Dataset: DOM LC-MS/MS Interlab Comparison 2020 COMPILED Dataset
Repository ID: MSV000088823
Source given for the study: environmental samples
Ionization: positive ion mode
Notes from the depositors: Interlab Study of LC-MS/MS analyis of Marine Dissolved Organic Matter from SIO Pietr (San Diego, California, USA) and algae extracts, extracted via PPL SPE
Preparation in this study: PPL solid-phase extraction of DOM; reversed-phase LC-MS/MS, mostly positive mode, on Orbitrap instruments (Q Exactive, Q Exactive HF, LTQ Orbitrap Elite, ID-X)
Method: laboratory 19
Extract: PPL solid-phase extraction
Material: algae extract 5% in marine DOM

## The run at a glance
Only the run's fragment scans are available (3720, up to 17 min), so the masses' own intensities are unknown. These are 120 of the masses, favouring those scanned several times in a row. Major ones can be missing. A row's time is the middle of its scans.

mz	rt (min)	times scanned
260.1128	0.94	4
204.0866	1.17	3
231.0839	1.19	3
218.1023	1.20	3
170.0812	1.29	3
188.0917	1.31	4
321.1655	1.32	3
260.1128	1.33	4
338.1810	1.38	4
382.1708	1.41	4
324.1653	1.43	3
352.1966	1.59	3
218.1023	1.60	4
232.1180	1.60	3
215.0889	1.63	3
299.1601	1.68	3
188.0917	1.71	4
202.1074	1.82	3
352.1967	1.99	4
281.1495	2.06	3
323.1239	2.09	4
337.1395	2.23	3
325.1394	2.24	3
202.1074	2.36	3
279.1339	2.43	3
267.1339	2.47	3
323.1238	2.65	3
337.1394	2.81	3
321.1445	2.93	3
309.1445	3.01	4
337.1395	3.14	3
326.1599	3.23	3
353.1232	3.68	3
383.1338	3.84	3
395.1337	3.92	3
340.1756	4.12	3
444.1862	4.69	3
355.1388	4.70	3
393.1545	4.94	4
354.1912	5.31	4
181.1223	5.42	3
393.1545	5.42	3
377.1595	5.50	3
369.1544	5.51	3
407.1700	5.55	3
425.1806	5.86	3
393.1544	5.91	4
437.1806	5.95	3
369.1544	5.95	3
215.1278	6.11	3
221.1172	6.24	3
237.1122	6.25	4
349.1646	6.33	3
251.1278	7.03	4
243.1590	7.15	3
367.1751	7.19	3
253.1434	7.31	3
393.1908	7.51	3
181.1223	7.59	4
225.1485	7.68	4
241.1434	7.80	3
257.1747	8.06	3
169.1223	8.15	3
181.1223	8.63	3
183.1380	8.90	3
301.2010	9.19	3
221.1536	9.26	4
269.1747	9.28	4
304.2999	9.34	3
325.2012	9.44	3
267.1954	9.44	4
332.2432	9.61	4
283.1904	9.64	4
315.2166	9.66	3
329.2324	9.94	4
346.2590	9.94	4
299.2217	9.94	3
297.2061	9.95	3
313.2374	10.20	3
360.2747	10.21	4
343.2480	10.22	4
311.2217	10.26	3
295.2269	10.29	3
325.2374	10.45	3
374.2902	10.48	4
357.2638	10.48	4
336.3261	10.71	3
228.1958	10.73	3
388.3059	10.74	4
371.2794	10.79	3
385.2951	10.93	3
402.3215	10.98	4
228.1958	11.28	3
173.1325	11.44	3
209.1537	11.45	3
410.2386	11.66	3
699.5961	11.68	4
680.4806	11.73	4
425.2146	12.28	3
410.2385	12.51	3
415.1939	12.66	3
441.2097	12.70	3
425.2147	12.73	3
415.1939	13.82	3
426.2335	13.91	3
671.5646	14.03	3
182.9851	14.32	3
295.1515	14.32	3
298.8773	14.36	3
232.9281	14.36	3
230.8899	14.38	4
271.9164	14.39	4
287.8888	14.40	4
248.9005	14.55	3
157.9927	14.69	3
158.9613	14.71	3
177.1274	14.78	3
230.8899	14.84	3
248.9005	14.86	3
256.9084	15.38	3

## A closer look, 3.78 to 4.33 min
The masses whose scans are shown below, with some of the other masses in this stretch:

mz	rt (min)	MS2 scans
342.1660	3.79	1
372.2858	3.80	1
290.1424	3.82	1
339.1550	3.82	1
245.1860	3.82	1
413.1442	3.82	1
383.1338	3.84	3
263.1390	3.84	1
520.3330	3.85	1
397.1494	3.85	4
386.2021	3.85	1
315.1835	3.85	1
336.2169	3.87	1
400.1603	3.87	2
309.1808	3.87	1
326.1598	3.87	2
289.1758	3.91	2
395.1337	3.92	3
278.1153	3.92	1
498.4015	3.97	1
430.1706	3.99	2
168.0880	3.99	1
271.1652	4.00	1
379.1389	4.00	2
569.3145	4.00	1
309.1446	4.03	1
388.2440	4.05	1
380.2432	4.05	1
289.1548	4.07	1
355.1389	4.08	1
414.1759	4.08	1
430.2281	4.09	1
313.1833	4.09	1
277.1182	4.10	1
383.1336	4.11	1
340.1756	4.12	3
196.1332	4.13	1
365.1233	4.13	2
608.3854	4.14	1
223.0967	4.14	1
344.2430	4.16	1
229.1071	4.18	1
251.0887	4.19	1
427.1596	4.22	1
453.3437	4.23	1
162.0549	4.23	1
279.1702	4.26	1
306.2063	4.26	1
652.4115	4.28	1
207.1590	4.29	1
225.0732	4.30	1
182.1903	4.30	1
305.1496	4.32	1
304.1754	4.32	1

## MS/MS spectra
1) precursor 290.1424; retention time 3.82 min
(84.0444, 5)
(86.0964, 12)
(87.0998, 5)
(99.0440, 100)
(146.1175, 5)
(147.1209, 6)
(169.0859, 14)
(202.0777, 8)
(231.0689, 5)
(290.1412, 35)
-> Best ion formula, uncertain: C13H24NO4S+.
Annotated peaks: 84.0444: C4H6NO+; 86.0964: C5H12N+; 99.0440: C5H7O2+; 146.1175: C7H16NO2+; 147.1209: C8H19S+; 169.0859: C9H13O3+; 231.0689: C10H15O4S+ (loss of C3H9N); 290.1412: precursor

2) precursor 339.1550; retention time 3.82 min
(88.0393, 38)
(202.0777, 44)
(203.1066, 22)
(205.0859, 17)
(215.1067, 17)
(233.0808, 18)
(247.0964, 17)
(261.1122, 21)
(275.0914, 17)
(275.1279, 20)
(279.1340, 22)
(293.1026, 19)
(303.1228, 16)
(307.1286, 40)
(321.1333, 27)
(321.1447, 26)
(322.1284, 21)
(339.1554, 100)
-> Ion formula C16H23N2O6+; adduct and structure open.
Annotated peaks: 88.0393: C3H6NO2+; 203.1066: C13H15O2+; 205.0859: C12H13O3+; 215.1067: C14H15O2+; 233.0808: C13H13O4+; 247.0964: C14H15O4+ (loss of C2H8N2O2); 261.1122: C15H17O4+ (loss of CH6N2O2); 275.0914: C15H15O5+; 279.1340: C14H19N2O4+ (loss of C2H4O2); 293.1026: C15H17O6+ (loss of CH6N2); 307.1286: C15H19N2O5+ (loss of CH4O); 321.1447: C16H21N2O5+ (loss of H2O); 322.1284: C16H20NO6+ (loss of NH3); 339.1554: precursor

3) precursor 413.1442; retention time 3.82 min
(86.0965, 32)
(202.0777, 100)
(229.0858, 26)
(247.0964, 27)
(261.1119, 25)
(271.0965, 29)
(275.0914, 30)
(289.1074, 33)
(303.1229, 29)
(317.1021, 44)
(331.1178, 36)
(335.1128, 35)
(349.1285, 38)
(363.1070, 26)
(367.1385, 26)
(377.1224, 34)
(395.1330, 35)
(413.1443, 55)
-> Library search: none. Formula: undetermined. Losses from the precursor: H2O to 395.1330, 2 H2O to 377.1224, CH2O2 to 367.1385, CH2O2 + H2O to 349.1285. Fragments with one fitting formula: 86.0965 C5H12N+. Often a marker: 86.0965 (leucine or isoleucine immonium); isomers are possible.

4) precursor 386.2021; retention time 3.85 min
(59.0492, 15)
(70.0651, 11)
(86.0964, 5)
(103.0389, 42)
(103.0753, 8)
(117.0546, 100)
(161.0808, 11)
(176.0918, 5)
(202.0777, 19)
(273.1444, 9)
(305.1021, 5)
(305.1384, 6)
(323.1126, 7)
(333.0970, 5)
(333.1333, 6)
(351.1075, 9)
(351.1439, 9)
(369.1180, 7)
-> Tentatively COC(=O)COCCOCCOCCOCCOCCOCC(=O)O or a related isomer (C15H28O10, [M+NH4]+).
Ranked candidates for C15H28O10 [M+NH4]+: 0.27 COC(=O)COCCOCCOCCOCCOCCOCC(=O)O; 0.73 something else
Annotated peaks: 59.0492: C3H7O+; 103.0389: C4H7O3+; 103.0753: C5H11O2+; 117.0546: C5H9O3+; 161.0808: C7H13O4+; 176.0918: C7H14NO4+

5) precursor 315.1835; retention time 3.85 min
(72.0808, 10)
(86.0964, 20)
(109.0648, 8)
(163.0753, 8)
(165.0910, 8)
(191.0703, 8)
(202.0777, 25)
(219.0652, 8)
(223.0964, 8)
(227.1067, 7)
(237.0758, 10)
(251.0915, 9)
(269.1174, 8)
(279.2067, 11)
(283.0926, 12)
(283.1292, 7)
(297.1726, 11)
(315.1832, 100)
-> Likely calcium adduct ion: CaC13H29N3O3+.

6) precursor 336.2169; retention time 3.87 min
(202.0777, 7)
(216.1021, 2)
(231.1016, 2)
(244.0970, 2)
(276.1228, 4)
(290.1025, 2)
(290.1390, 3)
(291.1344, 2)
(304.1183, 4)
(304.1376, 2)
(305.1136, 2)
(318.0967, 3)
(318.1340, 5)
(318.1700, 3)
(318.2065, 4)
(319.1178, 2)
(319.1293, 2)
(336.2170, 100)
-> Best ion formula, uncertain: C19H30NO4+. A better scan would help confirm this.

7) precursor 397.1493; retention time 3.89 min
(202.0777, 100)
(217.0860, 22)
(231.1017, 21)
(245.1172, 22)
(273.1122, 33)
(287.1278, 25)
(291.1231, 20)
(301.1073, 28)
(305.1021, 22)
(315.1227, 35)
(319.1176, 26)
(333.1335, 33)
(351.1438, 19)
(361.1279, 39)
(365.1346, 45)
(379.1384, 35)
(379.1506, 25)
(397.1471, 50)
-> Likely formula C19H24O9 ([M+H]+, ion C19H25O9+).
Annotated peaks: 217.0860: C13H13O3+; 231.1017: C14H15O3+; 245.1172: C15H17O3+; 273.1122: C16H17O4+; 287.1278: C17H19O4+; 291.1231: C16H19O5+; 301.1073: C17H17O5+; 305.1021: C16H17O6+ (loss of C3H8O3); 315.1227: C18H19O5+; 319.1176: C17H19O6+ (loss of C2H6O3); 333.1335: C18H21O6+ (loss of CH2O2 + H2O); 351.1438: C18H23O7+ (loss of CH2O2); 361.1279: C19H21O7+ (loss of 2 H2O); 379.1384: C19H23O8+ (loss of H2O); 397.1471: precursor

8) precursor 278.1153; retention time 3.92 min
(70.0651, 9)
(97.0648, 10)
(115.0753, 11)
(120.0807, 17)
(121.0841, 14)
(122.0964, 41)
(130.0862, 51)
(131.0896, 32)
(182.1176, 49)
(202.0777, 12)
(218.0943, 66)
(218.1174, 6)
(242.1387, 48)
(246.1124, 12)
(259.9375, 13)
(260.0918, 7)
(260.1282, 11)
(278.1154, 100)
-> Likely formula C12H20ClNO4 ([M+H]+, ion C12H21ClNO4+).
Annotated peaks: 70.0651: C4H8N+; 97.0648: C6H9O+; 115.0753: C6H11O2+; 120.0807: C8H10N+; 122.0964: C8H12N+; 130.0862: C6H12NO2+; 182.1176: C10H16NO2+ (loss of C2H5ClO2); 218.0943: C10H17ClNO2+ (loss of C2H4O2); 242.1387: C12H20NO4+ (loss of HCl); 278.1154: precursor

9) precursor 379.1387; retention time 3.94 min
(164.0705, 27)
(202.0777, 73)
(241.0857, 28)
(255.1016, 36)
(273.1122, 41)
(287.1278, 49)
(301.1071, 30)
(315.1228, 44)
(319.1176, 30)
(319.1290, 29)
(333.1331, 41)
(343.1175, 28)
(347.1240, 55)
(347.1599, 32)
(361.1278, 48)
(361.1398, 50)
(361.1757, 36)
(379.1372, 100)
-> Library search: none. Formula: undetermined. Losses from the precursor: H2O to 361.1278, CH2O2 to 333.1331, C2H4O2 to 319.1176, CH2O2 + H2O to 315.1228.

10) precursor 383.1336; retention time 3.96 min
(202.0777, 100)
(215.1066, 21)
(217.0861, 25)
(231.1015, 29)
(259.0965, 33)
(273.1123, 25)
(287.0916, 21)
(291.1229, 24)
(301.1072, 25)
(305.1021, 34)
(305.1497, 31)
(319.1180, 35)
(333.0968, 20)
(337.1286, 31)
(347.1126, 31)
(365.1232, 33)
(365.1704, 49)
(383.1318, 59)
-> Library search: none. Formula: undetermined. Losses from the precursor: H2O to 365.1232, 2 H2O to 347.1126, CH2O2 to 337.1286, CH2O2 + H2O to 319.1180.

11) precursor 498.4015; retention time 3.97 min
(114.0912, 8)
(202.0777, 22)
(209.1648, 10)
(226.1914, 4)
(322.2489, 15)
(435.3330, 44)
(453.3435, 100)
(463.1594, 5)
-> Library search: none. Formula: undetermined. Losses from the precursor: C2H7N to 453.3435. Fragments with one fitting formula: 114.0912 C6H12NO+.

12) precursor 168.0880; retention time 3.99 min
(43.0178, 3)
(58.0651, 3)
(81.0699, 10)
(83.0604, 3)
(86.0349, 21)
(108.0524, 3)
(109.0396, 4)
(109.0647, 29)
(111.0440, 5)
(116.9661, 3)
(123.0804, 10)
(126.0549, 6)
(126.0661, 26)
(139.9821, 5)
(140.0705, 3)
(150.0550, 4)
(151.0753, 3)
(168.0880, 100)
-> Ion formula C6H10N5O+; adduct and structure open. A better scan would help confirm this.

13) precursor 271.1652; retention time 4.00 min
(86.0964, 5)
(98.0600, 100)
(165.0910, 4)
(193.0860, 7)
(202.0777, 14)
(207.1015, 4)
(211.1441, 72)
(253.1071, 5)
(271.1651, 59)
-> Best ion formula, uncertain: C13H23N2O4+.
Annotated peaks: 86.0964: C5H12N+; 98.0600: C5H8NO+; 165.0910: C10H13O2+; 193.0860: C11H13O3+; 207.1015: C12H15O3+; 211.1441: C11H19N2O2+ (loss of C2H4O2); 271.1651: precursor

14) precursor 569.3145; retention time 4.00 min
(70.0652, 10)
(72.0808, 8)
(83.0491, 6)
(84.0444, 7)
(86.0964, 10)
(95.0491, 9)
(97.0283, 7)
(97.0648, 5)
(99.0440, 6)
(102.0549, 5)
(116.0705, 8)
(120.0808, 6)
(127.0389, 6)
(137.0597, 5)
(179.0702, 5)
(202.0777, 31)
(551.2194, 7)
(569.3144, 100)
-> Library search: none. Formula: undetermined. Fragments with one fitting formula: 137.0597 C8H9O2+, 127.0389 C6H7O3+, 120.0808 C8H10N+, 116.0705 C5H10NO2+, 102.0549 C4H8NO2+, 99.0440 C5H7O2+, 97.0648 C6H9O+, 97.0283 C5H5O2+, 95.0491 C6H7O+, 86.0964 C5H12N+, 84.0444 C4H6NO+, 83.0491 C5H7O+, 72.0808 C4H10N+, 70.0652 C4H8N+. Often a marker: 120.0808 (phenylalanine immonium), 86.0964 (leucine or isoleucine immonium), 84.0444 (glutamate or glutamine fragment); isomers are possible.

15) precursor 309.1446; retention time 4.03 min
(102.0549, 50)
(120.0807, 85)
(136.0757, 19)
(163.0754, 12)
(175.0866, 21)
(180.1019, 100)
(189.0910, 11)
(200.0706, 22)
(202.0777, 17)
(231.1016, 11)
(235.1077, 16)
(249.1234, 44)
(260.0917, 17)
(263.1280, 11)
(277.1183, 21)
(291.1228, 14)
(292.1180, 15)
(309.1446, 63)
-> Tentatively COC(=O)CC(N)C(=O)NC(Cc1ccccc1)C(=O)OC or a related isomer (C15H20N2O5, [M+H]+). Class: Carboxylic acids and derivatives.
Ranked candidates for C15H20N2O5 [M+H]+: 0.49 COC(=O)CC(N)C(=O)NC(Cc1ccccc1)C(=O)OC; 0.51 something else
Annotated peaks: 102.0549: C4H8NO2+; 120.0807: C8H10N+; 136.0757: C8H10NO+; 163.0754: C10H11O2+; 175.0866: C10H11N2O+; 180.1019: C10H14NO2+; 189.0910: C12H13O2+; 200.0706: C12H10NO2+; 231.1016: C14H15O3+ (loss of CH6N2O2); 235.1077: C12H15N2O3+ (loss of C3H6O2); 249.1234: C13H17N2O3+ (loss of C2H4O2); 260.0917: C14H14NO4+; 277.1183: C14H17N2O4+ (loss of CH4O); 292.1180: C15H18NO5+ (loss of NH3); 309.1446: precursor

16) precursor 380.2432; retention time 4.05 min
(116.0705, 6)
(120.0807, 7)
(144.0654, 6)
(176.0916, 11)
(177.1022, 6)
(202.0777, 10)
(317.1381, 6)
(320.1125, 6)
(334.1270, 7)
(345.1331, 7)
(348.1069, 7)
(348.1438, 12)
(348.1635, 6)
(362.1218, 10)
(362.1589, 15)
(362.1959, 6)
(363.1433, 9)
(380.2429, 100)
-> Best ion formula, uncertain: C21H34NO5+. Another ion of the same compound would help confirm this.

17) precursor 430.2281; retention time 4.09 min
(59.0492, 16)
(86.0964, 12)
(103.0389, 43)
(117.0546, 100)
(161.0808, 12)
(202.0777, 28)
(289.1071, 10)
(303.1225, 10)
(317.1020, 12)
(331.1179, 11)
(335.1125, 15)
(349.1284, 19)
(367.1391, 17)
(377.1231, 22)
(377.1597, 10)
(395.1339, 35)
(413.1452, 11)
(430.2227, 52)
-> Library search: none. Formula: undetermined. Fragments with one fitting formula: 161.0808 C7H13O4+, 117.0546 C5H9O3+, 103.0389 C4H7O3+, 86.0964 C5H12N+, 59.0492 C3H7O+.

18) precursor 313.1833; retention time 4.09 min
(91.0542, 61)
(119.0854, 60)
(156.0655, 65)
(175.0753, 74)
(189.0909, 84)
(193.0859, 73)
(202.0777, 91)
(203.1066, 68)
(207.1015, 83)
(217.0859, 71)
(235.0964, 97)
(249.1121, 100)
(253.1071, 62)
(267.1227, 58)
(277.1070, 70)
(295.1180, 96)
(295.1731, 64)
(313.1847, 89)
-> Best ion formula, uncertain: C17H29O3S+. A better scan would help confirm this.
Annotated peaks: 91.0542: C7H7+; 119.0854: C9H11+; 193.0859: C11H13O3+; 207.1015: C12H15O3+; 295.1731: C17H27O2S+ (loss of H2O); 313.1847: precursor

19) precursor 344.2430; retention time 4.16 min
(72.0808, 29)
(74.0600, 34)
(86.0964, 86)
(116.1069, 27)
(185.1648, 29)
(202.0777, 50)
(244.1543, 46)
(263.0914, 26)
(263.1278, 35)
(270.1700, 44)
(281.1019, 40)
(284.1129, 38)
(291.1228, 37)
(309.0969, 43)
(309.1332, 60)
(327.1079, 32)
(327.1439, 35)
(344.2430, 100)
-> Ion formula C18H34NO5+; adduct and structure open. A better scan would help confirm this.

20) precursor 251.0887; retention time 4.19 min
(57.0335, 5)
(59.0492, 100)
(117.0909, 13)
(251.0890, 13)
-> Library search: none. Formula: undetermined. Fragments with one fitting formula: 117.0909 C6H13O2+, 59.0492 C3H7O+, 57.0335 C3H5O+.

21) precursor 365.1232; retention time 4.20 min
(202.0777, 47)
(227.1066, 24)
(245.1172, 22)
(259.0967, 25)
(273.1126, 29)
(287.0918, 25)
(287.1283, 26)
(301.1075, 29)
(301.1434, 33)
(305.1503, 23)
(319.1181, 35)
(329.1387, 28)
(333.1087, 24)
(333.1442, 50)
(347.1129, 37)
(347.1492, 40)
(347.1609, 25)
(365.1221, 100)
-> Ion formula C18H21O8+; adduct and structure open.
Annotated peaks: 227.1066: C15H15O2+; 245.1172: C15H17O3+; 259.0967: C15H15O4+; 273.1126: C16H17O4+ (loss of C2H4O4); 287.0918: C16H15O5+ (loss of C2H6O3); 287.1283: C17H19O4+ (loss of CH2O4); 301.1075: C17H17O5+ (loss of CH2O2 + H2O); 319.1181: C17H19O6+ (loss of CH2O2); 347.1129: C18H19O7+ (loss of H2O); 365.1221: precursor

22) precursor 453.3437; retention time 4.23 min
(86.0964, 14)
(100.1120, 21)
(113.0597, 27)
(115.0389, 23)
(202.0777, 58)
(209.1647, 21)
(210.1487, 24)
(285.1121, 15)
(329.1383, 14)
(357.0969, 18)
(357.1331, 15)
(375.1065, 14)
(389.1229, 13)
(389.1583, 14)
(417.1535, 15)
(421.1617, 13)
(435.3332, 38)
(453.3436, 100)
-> Ion formula C24H45N4O4+; adduct and structure open. A better scan would help confirm this.

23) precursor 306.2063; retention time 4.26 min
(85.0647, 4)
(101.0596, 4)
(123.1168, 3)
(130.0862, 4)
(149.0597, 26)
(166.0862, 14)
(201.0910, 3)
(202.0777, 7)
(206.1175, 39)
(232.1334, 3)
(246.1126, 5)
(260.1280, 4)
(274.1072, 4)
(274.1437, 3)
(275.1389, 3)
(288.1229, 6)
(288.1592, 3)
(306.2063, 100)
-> Likely formula C18H27NO3 ([M+H]+, ion C18H28NO3+).
Annotated peaks: 85.0647: C5H9O+; 101.0596: C5H9O2+; 123.1168: C9H15+; 130.0862: C6H12NO2+; 149.0597: C9H9O2+; 166.0862: C9H12NO2+; 206.1175: C12H16NO2+; 232.1334: C14H18NO2+ (loss of C4H10O); 306.2063: precursor

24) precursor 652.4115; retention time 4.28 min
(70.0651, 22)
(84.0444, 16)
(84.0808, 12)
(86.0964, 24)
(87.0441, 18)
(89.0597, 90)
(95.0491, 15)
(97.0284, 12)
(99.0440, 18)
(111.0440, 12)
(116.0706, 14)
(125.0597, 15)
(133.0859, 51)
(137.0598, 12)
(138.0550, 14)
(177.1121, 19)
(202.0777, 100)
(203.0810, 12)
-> Best ion formula, uncertain: C28H62NO15+.
Annotated peaks: 87.0441: C4H7O2+; 89.0597: C4H9O2+; 95.0491: C6H7O+; 97.0284: C5H5O2+; 99.0440: C5H7O2+; 111.0440: C6H7O2+; 125.0597: C7H9O2+; 133.0859: C6H13O3+; 137.0598: C8H9O2+; 177.1121: C8H17O4+

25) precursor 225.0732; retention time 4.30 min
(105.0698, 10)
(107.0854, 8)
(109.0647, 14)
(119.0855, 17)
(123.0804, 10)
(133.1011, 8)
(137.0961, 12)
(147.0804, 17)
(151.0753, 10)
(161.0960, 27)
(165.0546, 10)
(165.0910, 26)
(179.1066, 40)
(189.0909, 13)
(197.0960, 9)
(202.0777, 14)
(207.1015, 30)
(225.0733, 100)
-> Best ion formula, uncertain: C9H14NaO5+.

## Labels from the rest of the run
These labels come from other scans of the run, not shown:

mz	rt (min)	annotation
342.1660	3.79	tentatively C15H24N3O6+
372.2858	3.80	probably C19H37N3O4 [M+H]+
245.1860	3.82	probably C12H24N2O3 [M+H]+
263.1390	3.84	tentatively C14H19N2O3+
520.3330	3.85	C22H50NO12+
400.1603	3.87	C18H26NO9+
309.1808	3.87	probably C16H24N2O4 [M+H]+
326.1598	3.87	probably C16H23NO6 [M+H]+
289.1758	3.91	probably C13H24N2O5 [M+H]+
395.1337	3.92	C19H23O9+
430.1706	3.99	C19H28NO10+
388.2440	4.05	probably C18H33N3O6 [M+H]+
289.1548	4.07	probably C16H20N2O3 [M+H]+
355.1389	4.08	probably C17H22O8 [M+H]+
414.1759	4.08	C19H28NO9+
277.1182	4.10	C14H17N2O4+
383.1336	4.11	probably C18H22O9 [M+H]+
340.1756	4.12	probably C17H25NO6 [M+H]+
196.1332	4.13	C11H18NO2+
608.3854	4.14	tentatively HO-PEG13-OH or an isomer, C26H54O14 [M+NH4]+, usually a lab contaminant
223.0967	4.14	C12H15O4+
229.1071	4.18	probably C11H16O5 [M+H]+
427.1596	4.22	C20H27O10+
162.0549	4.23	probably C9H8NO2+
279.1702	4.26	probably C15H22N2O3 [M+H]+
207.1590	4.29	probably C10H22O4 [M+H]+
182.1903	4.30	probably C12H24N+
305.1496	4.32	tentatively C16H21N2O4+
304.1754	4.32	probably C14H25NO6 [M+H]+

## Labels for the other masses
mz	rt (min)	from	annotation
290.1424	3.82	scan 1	tentatively C13H24NO4S+
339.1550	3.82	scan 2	C16H23N2O6+
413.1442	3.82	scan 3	not assigned
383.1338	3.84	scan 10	not assigned
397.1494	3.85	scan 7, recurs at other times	probably C19H24O9 [M+H]+ (perhaps background, or a peak's tail)
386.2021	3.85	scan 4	tentatively COC(=O)COCCOCCOCCOCCOCCOCC(=O)O or an isomer, C15H28O10 [M+NH4]+, usually a lab contaminant
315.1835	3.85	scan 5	probably a calcium adduct ion
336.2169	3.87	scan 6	tentatively C19H30NO4+
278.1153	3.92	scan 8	probably C12H20ClNO4 [M+H]+
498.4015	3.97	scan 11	not assigned
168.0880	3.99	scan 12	probably C6H10N5O+
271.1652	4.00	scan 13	tentatively C13H23N2O4+
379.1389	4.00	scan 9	not assigned
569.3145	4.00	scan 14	not assigned
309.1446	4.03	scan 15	tentatively COC(=O)CC(N)C(=O)NC(Cc1ccccc1)C(=O)OC or an isomer, C15H20N2O5 [M+H]+
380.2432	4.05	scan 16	tentatively C21H34NO5+
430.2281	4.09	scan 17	not assigned
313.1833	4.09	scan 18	tentatively C17H29O3S+
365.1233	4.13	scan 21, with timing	probably [M+H-H2O]+ of the molecule that gives 383.1336 (C18H22O9)
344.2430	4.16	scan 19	probably C18H34NO5+
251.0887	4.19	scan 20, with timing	probably [M+Na]+ of the molecule that gives 229.1071 (C11H16O5)
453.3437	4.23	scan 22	probably C24H45N4O4+
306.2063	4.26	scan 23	probably C18H27NO3 [M+H]+
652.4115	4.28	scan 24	tentatively C28H62NO15+
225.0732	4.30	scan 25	tentatively C9H14NaO5+

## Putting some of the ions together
- At 4.11 min, 2 masses probably come from one molecule, C18H22O9: 383.1336 [M+H]+ and 365.1233 [M+H-H2O]+.
- At 4.18 min, 2 masses probably come from one molecule, C11H16O5: 229.1071 [M+H]+ and 251.0887 [M+Na]+.